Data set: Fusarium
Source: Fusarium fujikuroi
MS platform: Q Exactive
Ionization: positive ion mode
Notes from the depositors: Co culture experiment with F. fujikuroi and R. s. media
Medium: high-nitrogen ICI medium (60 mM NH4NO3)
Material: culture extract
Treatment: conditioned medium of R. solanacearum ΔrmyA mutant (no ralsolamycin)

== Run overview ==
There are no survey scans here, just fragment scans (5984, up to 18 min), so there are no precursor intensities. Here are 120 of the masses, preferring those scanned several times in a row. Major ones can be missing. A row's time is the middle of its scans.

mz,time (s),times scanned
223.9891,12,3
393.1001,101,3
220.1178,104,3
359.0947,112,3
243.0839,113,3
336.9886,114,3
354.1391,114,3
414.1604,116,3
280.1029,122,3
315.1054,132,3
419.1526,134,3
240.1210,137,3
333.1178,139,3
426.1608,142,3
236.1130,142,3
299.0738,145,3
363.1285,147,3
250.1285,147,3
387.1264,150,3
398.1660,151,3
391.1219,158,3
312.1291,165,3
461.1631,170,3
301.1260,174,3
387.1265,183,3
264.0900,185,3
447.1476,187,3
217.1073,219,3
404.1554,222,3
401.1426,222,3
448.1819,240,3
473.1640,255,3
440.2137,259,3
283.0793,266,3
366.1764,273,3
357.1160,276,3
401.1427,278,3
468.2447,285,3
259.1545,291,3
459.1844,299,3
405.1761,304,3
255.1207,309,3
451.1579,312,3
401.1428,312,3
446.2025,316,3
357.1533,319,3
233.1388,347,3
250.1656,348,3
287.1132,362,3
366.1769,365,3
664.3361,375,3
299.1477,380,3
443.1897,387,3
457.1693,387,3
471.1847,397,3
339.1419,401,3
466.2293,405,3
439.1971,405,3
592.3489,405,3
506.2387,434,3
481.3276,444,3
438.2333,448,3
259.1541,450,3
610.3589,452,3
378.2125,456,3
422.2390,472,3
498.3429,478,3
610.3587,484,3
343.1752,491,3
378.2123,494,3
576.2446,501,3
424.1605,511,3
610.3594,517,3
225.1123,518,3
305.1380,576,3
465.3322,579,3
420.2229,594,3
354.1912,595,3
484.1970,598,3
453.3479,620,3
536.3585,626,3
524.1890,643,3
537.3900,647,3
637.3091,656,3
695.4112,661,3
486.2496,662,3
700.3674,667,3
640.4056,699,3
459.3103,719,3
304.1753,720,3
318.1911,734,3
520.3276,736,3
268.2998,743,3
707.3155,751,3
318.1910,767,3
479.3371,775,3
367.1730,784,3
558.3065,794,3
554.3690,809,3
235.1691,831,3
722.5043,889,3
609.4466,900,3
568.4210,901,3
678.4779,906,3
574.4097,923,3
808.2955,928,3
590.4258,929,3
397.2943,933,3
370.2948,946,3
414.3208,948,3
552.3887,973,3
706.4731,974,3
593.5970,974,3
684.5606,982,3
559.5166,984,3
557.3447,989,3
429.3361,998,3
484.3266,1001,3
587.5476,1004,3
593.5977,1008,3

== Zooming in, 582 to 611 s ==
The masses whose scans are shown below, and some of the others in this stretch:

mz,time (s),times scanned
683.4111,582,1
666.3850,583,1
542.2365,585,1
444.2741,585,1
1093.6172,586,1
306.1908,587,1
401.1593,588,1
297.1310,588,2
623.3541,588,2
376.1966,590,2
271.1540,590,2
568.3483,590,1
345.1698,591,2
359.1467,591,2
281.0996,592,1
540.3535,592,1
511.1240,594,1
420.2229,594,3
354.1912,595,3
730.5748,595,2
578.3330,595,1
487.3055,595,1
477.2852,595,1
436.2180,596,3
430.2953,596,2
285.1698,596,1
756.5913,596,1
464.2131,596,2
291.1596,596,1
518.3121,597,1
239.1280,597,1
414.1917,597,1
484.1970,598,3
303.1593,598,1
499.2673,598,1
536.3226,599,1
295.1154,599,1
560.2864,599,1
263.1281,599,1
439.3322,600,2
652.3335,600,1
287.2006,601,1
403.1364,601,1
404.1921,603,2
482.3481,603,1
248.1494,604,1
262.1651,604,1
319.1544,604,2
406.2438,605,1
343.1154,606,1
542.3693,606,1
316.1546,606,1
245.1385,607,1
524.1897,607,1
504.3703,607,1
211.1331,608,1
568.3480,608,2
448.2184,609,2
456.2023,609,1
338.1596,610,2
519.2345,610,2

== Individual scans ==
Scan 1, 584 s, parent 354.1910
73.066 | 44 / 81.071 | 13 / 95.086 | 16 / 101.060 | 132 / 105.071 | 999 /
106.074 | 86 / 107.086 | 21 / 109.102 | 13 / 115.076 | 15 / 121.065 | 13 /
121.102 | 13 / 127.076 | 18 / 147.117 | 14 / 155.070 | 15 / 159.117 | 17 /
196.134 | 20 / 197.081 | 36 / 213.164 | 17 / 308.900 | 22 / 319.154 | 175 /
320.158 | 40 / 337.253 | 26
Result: Likely formula C18H24O6 ([M+NH4]+, ion C18H28NO6+). Confidence 0.90.
Assigned peaks: m/z 73.066 C4H9O+; m/z 101.060 C5H9O2+; m/z 105.071 C8H9+; m/z 319.154 C18H23O5+ loss of H2O + NH3

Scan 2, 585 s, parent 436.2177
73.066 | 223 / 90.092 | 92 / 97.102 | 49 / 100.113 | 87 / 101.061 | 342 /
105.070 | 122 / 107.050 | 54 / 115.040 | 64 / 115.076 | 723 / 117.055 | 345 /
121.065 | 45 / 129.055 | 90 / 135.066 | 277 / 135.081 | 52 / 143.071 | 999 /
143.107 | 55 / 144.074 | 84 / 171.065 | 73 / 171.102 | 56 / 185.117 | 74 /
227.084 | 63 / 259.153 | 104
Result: Likely formula C19H30O10 ([M+NH4]+, ion C19H34NO10+). Confidence 0.92.
Assigned peaks: m/z 73.066 C4H9O+; m/z 97.102 C7H13+; m/z 101.061 C5H9O2+; m/z 105.070 C8H9+; m/z 107.050 C7H7O+; m/z 115.040 C5H7O3+; m/z 115.076 C6H11O2+; m/z 117.055 C5H9O3+; m/z 121.065 C8H9O+; m/z 129.055 C6H9O3+; m/z 135.066 C5H11O4+; m/z 135.081 C9H11O+; m/z 143.107 C8H15O2+; m/z 171.065 C8H11O4+; m/z 171.102 C9H15O3+; m/z 185.117 C10H17O3+

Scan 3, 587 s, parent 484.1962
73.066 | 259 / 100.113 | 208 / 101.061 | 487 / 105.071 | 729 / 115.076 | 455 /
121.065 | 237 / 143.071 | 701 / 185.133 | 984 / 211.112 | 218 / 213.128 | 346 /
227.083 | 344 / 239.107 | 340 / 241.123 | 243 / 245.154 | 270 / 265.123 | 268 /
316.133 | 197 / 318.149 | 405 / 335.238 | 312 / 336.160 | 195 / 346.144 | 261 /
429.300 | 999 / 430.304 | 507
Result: Likely formula C26H29NO8 ([M+H]+, ion C26H30NO8+). This scan alone may not settle the call. Confidence 0.72.
Assigned peaks: m/z 73.066 C4H9O+; m/z 100.113 C6H14N+; m/z 101.061 C5H9O2+; m/z 105.071 C8H9+; m/z 115.076 C6H11O2+; m/z 121.065 C8H9O+; m/z 185.133 C14H17+; m/z 211.112 C15H15O+; m/z 213.128 C15H17O+; m/z 239.107 C16H15O2+; m/z 241.123 C16H17O2+; m/z 245.154 C16H21O2+; m/z 265.123 C18H17O2+; m/z 316.133 C21H18NO2+; m/z 318.149 C21H20NO2+; m/z 336.160 C21H22NO3+; m/z 346.144 C22H20NO3+

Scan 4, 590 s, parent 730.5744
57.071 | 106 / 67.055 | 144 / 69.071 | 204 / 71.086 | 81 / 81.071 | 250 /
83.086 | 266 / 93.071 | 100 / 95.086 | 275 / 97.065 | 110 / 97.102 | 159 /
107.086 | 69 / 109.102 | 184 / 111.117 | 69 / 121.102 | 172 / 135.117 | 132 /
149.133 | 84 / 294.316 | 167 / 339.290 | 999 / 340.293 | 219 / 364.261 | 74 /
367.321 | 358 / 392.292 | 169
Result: Composition C41H81NO7P+; not identified further. Confidence 1.00. Likely class: Glycerophospholipids.
Assigned peaks: m/z 57.071 C4H9+; m/z 67.055 C5H7+; m/z 69.071 C5H9+; m/z 71.086 C5H11+; m/z 81.071 C6H9+; m/z 83.086 C6H11+; m/z 93.071 C7H9+; m/z 95.086 C7H11+; m/z 97.065 C6H9O+; m/z 97.102 C7H13+; m/z 107.086 C8H11+; m/z 109.102 C8H13+; m/z 111.117 C8H15+; m/z 121.102 C9H13+; m/z 135.117 C10H15+; m/z 149.133 C11H17+; m/z 294.316 C20H40N+; m/z 339.290 C21H39O3+; m/z 364.261 C18H39NO4P+; m/z 367.321 C23H43O3+; m/z 392.292 C20H43NO4P+

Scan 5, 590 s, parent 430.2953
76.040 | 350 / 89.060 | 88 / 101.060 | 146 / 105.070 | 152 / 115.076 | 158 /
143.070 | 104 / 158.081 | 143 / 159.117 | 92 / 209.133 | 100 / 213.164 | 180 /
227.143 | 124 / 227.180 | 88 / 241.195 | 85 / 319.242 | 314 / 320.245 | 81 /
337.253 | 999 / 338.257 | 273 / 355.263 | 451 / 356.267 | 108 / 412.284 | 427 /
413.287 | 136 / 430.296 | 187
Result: Composition C26H40NO4+; not identified further. Confidence 1.00. Likely class: Steroids and steroid derivatives.
Assigned peaks: m/z 76.040 C2H6NO2+; m/z 101.060 C5H9O2+; m/z 105.070 C8H9+; m/z 115.076 C6H11O2+; m/z 158.081 C7H12NO3+; m/z 159.117 C12H15+; m/z 209.133 C16H17+; m/z 213.164 C16H21+; m/z 227.143 C16H19O+; m/z 227.180 C17H23+; m/z 241.195 C18H25+; m/z 319.242 C24H31+; m/z 337.253 C24H33O+ loss of C2H7NO3; m/z 355.263 C24H35O2+ loss of C2H5NO2; m/z 412.284 C26H38NO3+ loss of H2O; m/z 430.296 C26H40NO4+ precursor

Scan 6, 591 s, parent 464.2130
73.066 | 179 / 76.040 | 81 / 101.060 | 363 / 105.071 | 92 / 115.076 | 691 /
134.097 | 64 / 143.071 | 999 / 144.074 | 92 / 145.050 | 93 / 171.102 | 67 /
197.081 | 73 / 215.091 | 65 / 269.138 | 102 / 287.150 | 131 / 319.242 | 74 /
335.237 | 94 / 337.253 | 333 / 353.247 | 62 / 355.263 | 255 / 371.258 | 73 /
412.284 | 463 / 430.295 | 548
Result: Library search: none. Formula: undetermined. Low-mass fragments fit 134.097 C9H12N+, 105.071 C8H9+, 101.060 C5H9O2+, 76.040 C2H6NO2+, 73.066 C4H9O+.

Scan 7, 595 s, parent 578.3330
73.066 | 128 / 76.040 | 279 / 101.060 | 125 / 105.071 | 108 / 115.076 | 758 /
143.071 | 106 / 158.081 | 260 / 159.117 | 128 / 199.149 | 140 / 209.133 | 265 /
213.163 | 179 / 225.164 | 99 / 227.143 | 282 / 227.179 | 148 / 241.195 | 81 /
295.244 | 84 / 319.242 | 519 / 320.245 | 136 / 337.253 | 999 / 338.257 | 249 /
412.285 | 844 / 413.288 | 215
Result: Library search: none. Ranked ion formulas (unconfirmed): C31H48NO9+, score 0.34. Low-mass fragments fit 159.117 C12H15+, 105.071 C8H9+, 101.060 C5H9O2+, 76.040 C2H6NO2+, 73.066 C4H9O+.

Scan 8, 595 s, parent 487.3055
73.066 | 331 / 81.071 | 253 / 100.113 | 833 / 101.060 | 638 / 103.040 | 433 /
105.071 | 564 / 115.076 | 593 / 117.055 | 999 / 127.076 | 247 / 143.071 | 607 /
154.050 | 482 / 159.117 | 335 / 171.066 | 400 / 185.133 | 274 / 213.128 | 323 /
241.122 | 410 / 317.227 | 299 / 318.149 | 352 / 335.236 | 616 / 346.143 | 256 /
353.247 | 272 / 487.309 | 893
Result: Best ion formula, uncertain: C29H43O6+. Confidence 0.72.
Assigned peaks: m/z 73.066 C4H9O+; m/z 81.071 C6H9+; m/z 101.060 C5H9O2+; m/z 103.040 C4H7O3+; m/z 105.071 C8H9+; m/z 115.076 C6H11O2+; m/z 117.055 C5H9O3+; m/z 127.076 C7H11O2+; m/z 159.117 C12H15+; m/z 171.066 C8H11O4+; m/z 185.133 C14H17+; m/z 213.128 C15H17O+; m/z 241.122 C16H17O2+; m/z 318.149 C18H22O5+•; m/z 346.143 C19H22O6+•; m/z 353.247 C24H33O2+; m/z 487.309 C29H43O6+ precursor

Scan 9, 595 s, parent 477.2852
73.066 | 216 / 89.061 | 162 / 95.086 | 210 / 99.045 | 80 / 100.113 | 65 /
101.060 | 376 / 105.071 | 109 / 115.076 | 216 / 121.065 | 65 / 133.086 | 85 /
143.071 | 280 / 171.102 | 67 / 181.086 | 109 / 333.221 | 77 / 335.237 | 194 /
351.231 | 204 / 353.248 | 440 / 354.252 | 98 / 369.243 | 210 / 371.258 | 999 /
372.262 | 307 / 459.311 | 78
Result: Best ion formula, uncertain: C27H41O7+. Another ion of the same compound would help confirm this. Confidence 0.52.
Assigned peaks: m/z 73.066 C4H9O+; m/z 95.086 C7H11+; m/z 99.045 C5H7O2+; m/z 101.060 C5H9O2+; m/z 105.071 C8H9+; m/z 115.076 C6H11O2+; m/z 121.065 C8H9O+; m/z 171.102 C9H15O3+; m/z 181.086 C10H13O3+; m/z 333.221 C24H29O+; m/z 335.237 C24H31O+; m/z 351.231 C24H31O2+; m/z 353.248 C24H33O2+; m/z 369.243 C24H33O3+; m/z 371.258 C24H35O3+

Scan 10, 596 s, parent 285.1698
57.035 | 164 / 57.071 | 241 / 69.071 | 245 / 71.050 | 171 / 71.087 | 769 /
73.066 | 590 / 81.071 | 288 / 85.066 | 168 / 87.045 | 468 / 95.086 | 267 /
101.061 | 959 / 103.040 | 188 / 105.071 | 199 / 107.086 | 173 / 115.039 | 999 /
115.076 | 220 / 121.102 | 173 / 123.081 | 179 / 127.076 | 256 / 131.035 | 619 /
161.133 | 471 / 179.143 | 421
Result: Likely formula C15H24O5 ([M+H]+, ion C15H25O5+). Confidence 0.76.
Assigned peaks: m/z 57.035 C3H5O+; m/z 57.071 C4H9+; m/z 69.071 C5H9+; m/z 71.050 C4H7O+; m/z 71.087 C5H11+; m/z 73.066 C4H9O+; m/z 81.071 C6H9+; m/z 85.066 C5H9O+; m/z 87.045 C4H7O2+; m/z 95.086 C7H11+; m/z 101.061 C5H9O2+; m/z 103.040 C4H7O3+; m/z 105.071 C8H9+; m/z 107.086 C8H11+; m/z 115.039 C5H7O3+; m/z 115.076 C6H11O2+; m/z 121.102 C9H13+; m/z 123.081 C8H11O+; m/z 127.076 C7H11O2+; m/z 131.035 C5H7O4+; m/z 161.133 C12H17+; m/z 179.143 C12H19O+

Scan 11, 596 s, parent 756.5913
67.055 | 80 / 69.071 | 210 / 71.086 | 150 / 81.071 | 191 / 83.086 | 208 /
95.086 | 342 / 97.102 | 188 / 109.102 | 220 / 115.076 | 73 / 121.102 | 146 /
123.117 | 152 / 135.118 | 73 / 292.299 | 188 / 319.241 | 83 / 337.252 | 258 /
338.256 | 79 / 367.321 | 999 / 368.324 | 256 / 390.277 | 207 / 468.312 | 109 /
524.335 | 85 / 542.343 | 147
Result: Likely the lipid PE O-38:3 (C43H82NO7P, [M+H]+). Confidence 0.89.
Assigned peaks: m/z 67.055 C5H7+; m/z 69.071 C5H9+; m/z 71.086 C5H11+; m/z 81.071 C6H9+; m/z 83.086 C6H11+; m/z 95.086 C7H11+; m/z 97.102 C7H13+; m/z 109.102 C8H13+; m/z 115.076 C6H11O2+; m/z 121.102 C9H13+; m/z 123.117 C9H15+; m/z 135.118 C10H15+; m/z 367.321 C23H43O3+; m/z 390.277 C20H41NO4P+; m/z 468.312 C22H47NO7P+

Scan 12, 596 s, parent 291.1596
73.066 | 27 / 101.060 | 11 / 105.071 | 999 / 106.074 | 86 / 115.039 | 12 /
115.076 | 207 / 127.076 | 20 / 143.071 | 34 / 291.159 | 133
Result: Composition C17H23O4+; not identified further. Confidence 0.98.
Assigned peaks: m/z 105.071 C8H9+; m/z 115.076 C6H11O2+; m/z 291.159 C17H23O4+ precursor

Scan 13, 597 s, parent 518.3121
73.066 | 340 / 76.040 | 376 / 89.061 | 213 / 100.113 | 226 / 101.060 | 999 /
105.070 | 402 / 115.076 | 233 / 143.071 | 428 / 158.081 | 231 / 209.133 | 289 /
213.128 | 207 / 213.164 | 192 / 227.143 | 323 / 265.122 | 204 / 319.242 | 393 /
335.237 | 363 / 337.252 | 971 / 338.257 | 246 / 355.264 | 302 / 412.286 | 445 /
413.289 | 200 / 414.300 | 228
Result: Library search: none. Ranked ion formulas (unconfirmed): C29H44NO7+, score 0.50. Assuming C29H44NO7+: peaks explained: 414.300 C26H40NO3+, 412.286 C26H38NO3+, 355.264 C24H35O2+, 337.252 C24H33O+, 335.237 C24H31O+, 319.242 C24H31+, 265.122 C18H17O2+, 227.143 C16H19O+, 213.164 C16H21+, 213.128 C15H17O+, 209.133 C16H17+, 158.081 C7H12NO3+, 115.076 C6H11O2+, 105.070 C8H9+, 101.060 C5H9O2+, 73.066 C4H9O+.

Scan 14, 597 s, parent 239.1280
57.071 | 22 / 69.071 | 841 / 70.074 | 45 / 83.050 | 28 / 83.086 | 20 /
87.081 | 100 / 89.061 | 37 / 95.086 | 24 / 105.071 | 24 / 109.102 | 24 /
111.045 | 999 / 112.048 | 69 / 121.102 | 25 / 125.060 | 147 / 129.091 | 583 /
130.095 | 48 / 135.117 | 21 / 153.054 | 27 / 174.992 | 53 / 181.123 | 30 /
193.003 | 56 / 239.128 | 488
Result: Likely formula C13H18O4 ([M+H]+, ion C13H19O4+). Confidence 0.86.
Assigned peaks: m/z 69.071 C5H9+; m/z 87.081 C5H11O+; m/z 111.045 C6H7O2+; m/z 125.060 C7H9O2+; m/z 129.091 C7H13O2+; m/z 239.128 C13H19O4+ precursor

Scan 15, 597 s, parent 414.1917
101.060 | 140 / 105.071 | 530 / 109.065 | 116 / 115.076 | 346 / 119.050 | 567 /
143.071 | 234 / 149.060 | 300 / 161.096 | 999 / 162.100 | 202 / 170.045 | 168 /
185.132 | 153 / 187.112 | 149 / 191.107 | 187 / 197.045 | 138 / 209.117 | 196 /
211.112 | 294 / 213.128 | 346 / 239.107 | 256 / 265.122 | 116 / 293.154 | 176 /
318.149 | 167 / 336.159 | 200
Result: Likely formula C23H27NO6 ([M+H]+, ion C23H28NO6+). Confidence 0.86.
Assigned peaks: m/z 101.060 C5H9O2+; m/z 105.071 C8H9+; m/z 109.065 C7H9O+; m/z 115.076 C6H11O2+; m/z 119.050 C8H7O+; m/z 149.060 C9H9O2+; m/z 161.096 C11H13O+; m/z 170.045 C7H8NO4+; m/z 185.132 C14H17+; m/z 187.112 C13H15O+; m/z 191.107 C12H15O2+; m/z 197.045 C9H9O5+; m/z 211.112 C15H15O+; m/z 213.128 C15H17O+; m/z 239.107 C16H15O2+; m/z 265.122 C18H17O2+; m/z 293.154 C20H21O2+; m/z 318.149 C21H20NO2+; m/z 336.159 C21H22NO3+ loss of C2H6O3

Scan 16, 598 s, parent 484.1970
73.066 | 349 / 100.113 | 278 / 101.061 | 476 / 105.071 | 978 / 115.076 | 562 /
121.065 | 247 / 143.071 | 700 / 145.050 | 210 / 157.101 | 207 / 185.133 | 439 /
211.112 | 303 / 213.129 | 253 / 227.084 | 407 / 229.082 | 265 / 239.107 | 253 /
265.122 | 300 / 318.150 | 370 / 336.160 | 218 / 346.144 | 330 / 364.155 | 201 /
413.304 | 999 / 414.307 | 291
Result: Likely formula C26H29NO8 ([M+H]+, ion C26H30NO8+). This scan alone may not settle the call. Confidence 0.81.
Assigned peaks: m/z 73.066 C4H9O+; m/z 100.113 C6H14N+; m/z 101.061 C5H9O2+; m/z 105.071 C8H9+; m/z 115.076 C6H11O2+; m/z 121.065 C8H9O+; m/z 145.050 C6H9O4+; m/z 185.133 C14H17+; m/z 211.112 C15H15O+; m/z 213.129 C15H17O+; m/z 239.107 C16H15O2+; m/z 265.122 C18H17O2+; m/z 318.150 C21H20NO2+; m/z 336.160 C21H22NO3+; m/z 346.144 C22H20NO3+; m/z 364.155 C22H22NO4+

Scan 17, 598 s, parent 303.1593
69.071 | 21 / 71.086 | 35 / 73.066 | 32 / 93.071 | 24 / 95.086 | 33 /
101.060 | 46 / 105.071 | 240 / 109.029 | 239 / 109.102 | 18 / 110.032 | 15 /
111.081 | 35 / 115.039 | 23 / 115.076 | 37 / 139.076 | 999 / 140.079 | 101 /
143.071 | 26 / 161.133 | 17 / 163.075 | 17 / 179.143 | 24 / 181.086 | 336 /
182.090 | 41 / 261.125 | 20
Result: Likely formula C18H22O4 ([M+H]+, ion C18H23O4+). Confidence 0.75.
Assigned peaks: m/z 101.060 C5H9O2+; m/z 105.071 C8H9+; m/z 109.029 C6H5O2+; m/z 139.076 C8H11O2+; m/z 181.086 C10H13O3+

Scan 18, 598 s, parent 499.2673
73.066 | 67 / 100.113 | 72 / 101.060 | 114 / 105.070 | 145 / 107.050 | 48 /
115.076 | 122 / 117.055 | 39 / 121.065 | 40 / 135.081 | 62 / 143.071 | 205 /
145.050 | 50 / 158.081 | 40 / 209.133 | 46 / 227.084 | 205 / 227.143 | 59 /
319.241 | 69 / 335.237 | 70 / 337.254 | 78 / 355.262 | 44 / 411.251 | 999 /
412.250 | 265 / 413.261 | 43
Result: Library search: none. Formula: undetermined. Low-mass fragments fit 105.070 C8H9+, 101.060 C5H9O2+, 100.113 C6H14N+, 73.066 C4H9O+.

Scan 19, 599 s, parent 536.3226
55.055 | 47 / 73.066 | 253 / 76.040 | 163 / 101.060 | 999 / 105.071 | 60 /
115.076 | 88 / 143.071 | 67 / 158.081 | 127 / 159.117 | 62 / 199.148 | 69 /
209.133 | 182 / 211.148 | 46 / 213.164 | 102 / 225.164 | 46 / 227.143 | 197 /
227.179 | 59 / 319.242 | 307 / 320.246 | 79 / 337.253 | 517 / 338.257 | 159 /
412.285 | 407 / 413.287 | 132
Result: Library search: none. Formula: undetermined. Low-mass fragments fit 159.117 C12H15+, 105.071 C8H9+, 101.060 C5H9O2+, 76.040 C2H6NO2+, 73.066 C4H9O+.

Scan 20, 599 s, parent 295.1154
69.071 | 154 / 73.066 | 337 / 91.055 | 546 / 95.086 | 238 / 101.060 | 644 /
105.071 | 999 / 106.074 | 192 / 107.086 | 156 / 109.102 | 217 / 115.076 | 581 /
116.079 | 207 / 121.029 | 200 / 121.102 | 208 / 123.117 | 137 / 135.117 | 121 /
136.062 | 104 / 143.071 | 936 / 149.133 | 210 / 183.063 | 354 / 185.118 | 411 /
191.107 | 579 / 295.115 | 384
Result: Best ion formula, uncertain: C13H20NaO6+. This scan alone may not settle the call. Confidence 0.64.
Assigned peaks: m/z 69.071 C5H9+; m/z 73.066 C4H9O+; m/z 91.055 C7H7+; m/z 95.086 C7H11+; m/z 101.060 C5H9O2+; m/z 105.071 C8H9+; m/z 107.086 C8H11+; m/z 109.102 C8H13+; m/z 115.076 C6H11O2+; m/z 121.029 C7H5O2+; m/z 121.102 C9H13+; m/z 123.117 C9H15+; m/z 135.117 C10H15+; m/z 149.133 C11H17+; m/z 183.063 C7H12NaO4+; m/z 185.118 C10H17O3+; m/z 191.107 C12H15O2+; m/z 295.115 C13H20NaO6+ precursor

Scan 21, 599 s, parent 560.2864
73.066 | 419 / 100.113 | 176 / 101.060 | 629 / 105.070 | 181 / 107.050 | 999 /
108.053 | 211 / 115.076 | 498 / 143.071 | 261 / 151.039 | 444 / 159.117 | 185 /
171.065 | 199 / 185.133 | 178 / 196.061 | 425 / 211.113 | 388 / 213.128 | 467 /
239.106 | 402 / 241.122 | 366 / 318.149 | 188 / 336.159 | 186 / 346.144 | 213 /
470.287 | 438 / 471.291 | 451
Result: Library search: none. Ranked ion formulas (unconfirmed): C31H43KN3O4+, score 0.56. The first would be C31H43N3O4 as [M+K]+. Assuming C31H43KN3O4+: peaks explained: 470.287 C30H41KNO+, 336.159 C16H27KNO4+, 213.128 C15H17O+, 211.113 C15H15O+, 196.061 C9H10NO4+, 185.133 C14H17+, 171.065 C8H11O4+, 159.117 C12H15+, 151.039 C8H7O3+, 115.076 C6H11O2+, 107.050 C7H7O+, 105.070 C8H9+, 101.060 C5H9O2+, 100.113 C6H14N+, 73.066 C4H9O+.

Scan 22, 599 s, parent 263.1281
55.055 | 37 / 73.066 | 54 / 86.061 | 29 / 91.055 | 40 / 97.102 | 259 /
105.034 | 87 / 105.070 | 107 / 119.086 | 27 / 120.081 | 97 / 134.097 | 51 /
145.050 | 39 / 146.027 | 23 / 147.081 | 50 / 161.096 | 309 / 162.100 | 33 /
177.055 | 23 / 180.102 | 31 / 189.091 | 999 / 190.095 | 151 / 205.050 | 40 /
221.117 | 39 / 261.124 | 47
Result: Likely formula C15H18O4 ([M+H]+, ion C15H19O4+). Confidence 0.85.
Assigned peaks: m/z 73.066 C4H9O+; m/z 97.102 C7H13+; m/z 105.034 C7H5O+; m/z 105.070 C8H9+; m/z 147.081 C10H11O+; m/z 161.096 C11H13O+; m/z 189.091 C12H13O2+ loss of C3H6O2; m/z 205.050 C11H9O4+ loss of C4H10

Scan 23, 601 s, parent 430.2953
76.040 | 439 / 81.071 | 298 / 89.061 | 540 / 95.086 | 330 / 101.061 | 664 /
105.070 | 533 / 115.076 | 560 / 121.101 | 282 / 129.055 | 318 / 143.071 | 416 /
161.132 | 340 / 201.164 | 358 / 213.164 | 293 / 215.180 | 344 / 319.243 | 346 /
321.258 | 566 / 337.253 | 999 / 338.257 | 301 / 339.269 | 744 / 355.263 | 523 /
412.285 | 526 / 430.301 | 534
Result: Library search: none. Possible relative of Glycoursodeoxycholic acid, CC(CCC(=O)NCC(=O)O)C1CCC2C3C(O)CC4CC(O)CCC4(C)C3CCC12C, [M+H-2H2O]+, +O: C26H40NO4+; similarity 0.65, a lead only. Formula: undetermined. Losses from the precursor: C2H5NO2 to 355.263. Low-mass fragments fit 161.132 C12H17+, 121.101 C9H13+, 105.070 C8H9+, 101.061 C5H9O2+, 95.086 C7H11+, 89.061 C4H9O2+, 81.071 C6H9+, 76.040 C2H6NO2+. Possible markers: 89.061 (polyethylene glycol unit).

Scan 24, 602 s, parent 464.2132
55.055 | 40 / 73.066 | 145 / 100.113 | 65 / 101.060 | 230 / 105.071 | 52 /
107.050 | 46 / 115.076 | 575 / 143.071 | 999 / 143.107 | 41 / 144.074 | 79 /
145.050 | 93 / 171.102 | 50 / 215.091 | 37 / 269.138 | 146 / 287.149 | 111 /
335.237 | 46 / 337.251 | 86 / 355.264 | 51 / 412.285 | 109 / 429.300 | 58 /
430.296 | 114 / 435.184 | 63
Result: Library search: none. Ranked ion formulas (unconfirmed): C20H34NO11+, score 0.45. Low-mass fragments fit 105.071 C8H9+, 101.060 C5H9O2+, 100.113 C6H14N+, 73.066 C4H9O+.

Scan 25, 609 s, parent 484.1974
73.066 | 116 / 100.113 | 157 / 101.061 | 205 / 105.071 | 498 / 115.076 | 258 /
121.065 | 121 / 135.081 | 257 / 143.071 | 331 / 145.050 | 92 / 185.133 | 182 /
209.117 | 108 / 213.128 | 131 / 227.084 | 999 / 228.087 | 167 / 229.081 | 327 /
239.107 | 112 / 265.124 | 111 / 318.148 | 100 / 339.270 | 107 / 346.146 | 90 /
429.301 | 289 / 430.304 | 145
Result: Likely formula C26H29NO8 ([M+H]+, ion C26H30NO8+). Confidence 0.75.
Assigned peaks: m/z 73.066 C4H9O+; m/z 100.113 C6H14N+; m/z 101.061 C5H9O2+; m/z 105.071 C8H9+; m/z 115.076 C6H11O2+; m/z 121.065 C8H9O+; m/z 135.081 C9H11O+; m/z 145.050 C6H9O4+; m/z 185.133 C14H17+; m/z 213.128 C15H17O+; m/z 239.107 C16H15O2+; m/z 265.124 C18H17O2+; m/z 346.146 C22H20NO3+

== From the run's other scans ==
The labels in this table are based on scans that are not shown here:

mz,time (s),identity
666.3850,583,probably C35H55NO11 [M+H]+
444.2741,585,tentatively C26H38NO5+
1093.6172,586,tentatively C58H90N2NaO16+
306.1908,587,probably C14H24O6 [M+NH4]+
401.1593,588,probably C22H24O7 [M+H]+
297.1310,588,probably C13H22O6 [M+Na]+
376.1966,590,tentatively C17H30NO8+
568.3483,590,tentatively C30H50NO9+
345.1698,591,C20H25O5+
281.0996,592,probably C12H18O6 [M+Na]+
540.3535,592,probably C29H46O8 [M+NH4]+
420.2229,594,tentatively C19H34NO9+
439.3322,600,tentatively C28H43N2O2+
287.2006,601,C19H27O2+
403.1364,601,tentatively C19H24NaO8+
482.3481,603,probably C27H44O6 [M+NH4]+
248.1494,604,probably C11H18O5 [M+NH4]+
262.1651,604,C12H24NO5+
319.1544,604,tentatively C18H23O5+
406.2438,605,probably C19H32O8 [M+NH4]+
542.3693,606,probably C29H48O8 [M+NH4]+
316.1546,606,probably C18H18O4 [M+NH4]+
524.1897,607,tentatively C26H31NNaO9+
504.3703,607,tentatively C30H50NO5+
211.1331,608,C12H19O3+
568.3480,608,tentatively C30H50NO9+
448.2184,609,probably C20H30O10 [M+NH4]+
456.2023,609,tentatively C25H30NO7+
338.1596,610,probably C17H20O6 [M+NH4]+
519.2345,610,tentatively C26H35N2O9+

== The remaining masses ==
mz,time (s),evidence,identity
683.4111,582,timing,probably [M+NH4]+ of the molecule that gives 666.3850 (C35H55NO11)
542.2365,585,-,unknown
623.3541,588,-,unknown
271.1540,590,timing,probably [M+H-H2O]+ of the molecule that gives 306.1908 (C14H24O6)
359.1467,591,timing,probably [M+Na]+ of the molecule that gives 354.1912 (C18H24O6)
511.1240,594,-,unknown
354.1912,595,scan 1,probably C18H24O6 [M+NH4]+
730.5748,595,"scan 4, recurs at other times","C41H81NO7P+ (perhaps background, or a peak's tail)"
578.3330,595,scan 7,unknown
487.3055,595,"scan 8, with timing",probably [M+H-2H2O]+ of the molecule that gives 540.3535 (C29H46O8)
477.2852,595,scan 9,tentatively C27H41O7+
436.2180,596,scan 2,probably C19H30O10 [M+NH4]+
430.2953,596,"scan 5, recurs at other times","C26H40NO4+ (perhaps background, or a peak's tail)"
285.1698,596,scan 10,probably C15H24O5 [M+H]+
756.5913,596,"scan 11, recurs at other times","likely PE O-38:3, C43H82NO7P [M+H]+ (perhaps background, or a peak's tail)"
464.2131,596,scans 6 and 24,unknown
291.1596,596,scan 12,C17H23O4+
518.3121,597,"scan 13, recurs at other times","unknown (perhaps background, or a peak's tail)"
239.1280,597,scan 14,probably C13H18O4 [M+H]+
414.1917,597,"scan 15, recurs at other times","probably C23H27NO6 [M+H]+ (perhaps background, or a peak's tail)"
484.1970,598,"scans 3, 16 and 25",probably C26H29NO8 [M+H]+
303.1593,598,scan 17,probably C18H22O4 [M+H]+
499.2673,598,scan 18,unknown
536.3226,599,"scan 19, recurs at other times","unknown (perhaps background, or a peak's tail)"
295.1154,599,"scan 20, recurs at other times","tentatively C13H20NaO6+ (perhaps background, or a peak's tail)"
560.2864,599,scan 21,unknown
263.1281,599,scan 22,probably C15H18O4 [M+H]+
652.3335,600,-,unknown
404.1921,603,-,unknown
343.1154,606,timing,probably [M+Na]+ of the molecule that gives 338.1596 (C17H20O6)
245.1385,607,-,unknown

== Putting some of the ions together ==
- At 583 s, 2 masses probably come from one molecule, C35H55NO11: 666.3850 [M+H]+ and 683.4111 [M+NH4]+.
- At 587 s, 2 masses probably come from one molecule, C14H24O6: 306.1908 [M+NH4]+ and 271.1540 [M+H-H2O]+.
- At 592 s, 2 masses probably come from one molecule, C29H46O8: 540.3535 [M+NH4]+ and 487.3055 [M+H-2H2O]+.
- At 595 s, 2 masses probably come from one molecule, C18H24O6: 354.1912 [M+NH4]+ and 359.1467 [M+Na]+.
- At 610 s, 2 masses probably come from one molecule, C17H20O6: 338.1596 [M+NH4]+ and 343.1154 [M+Na]+.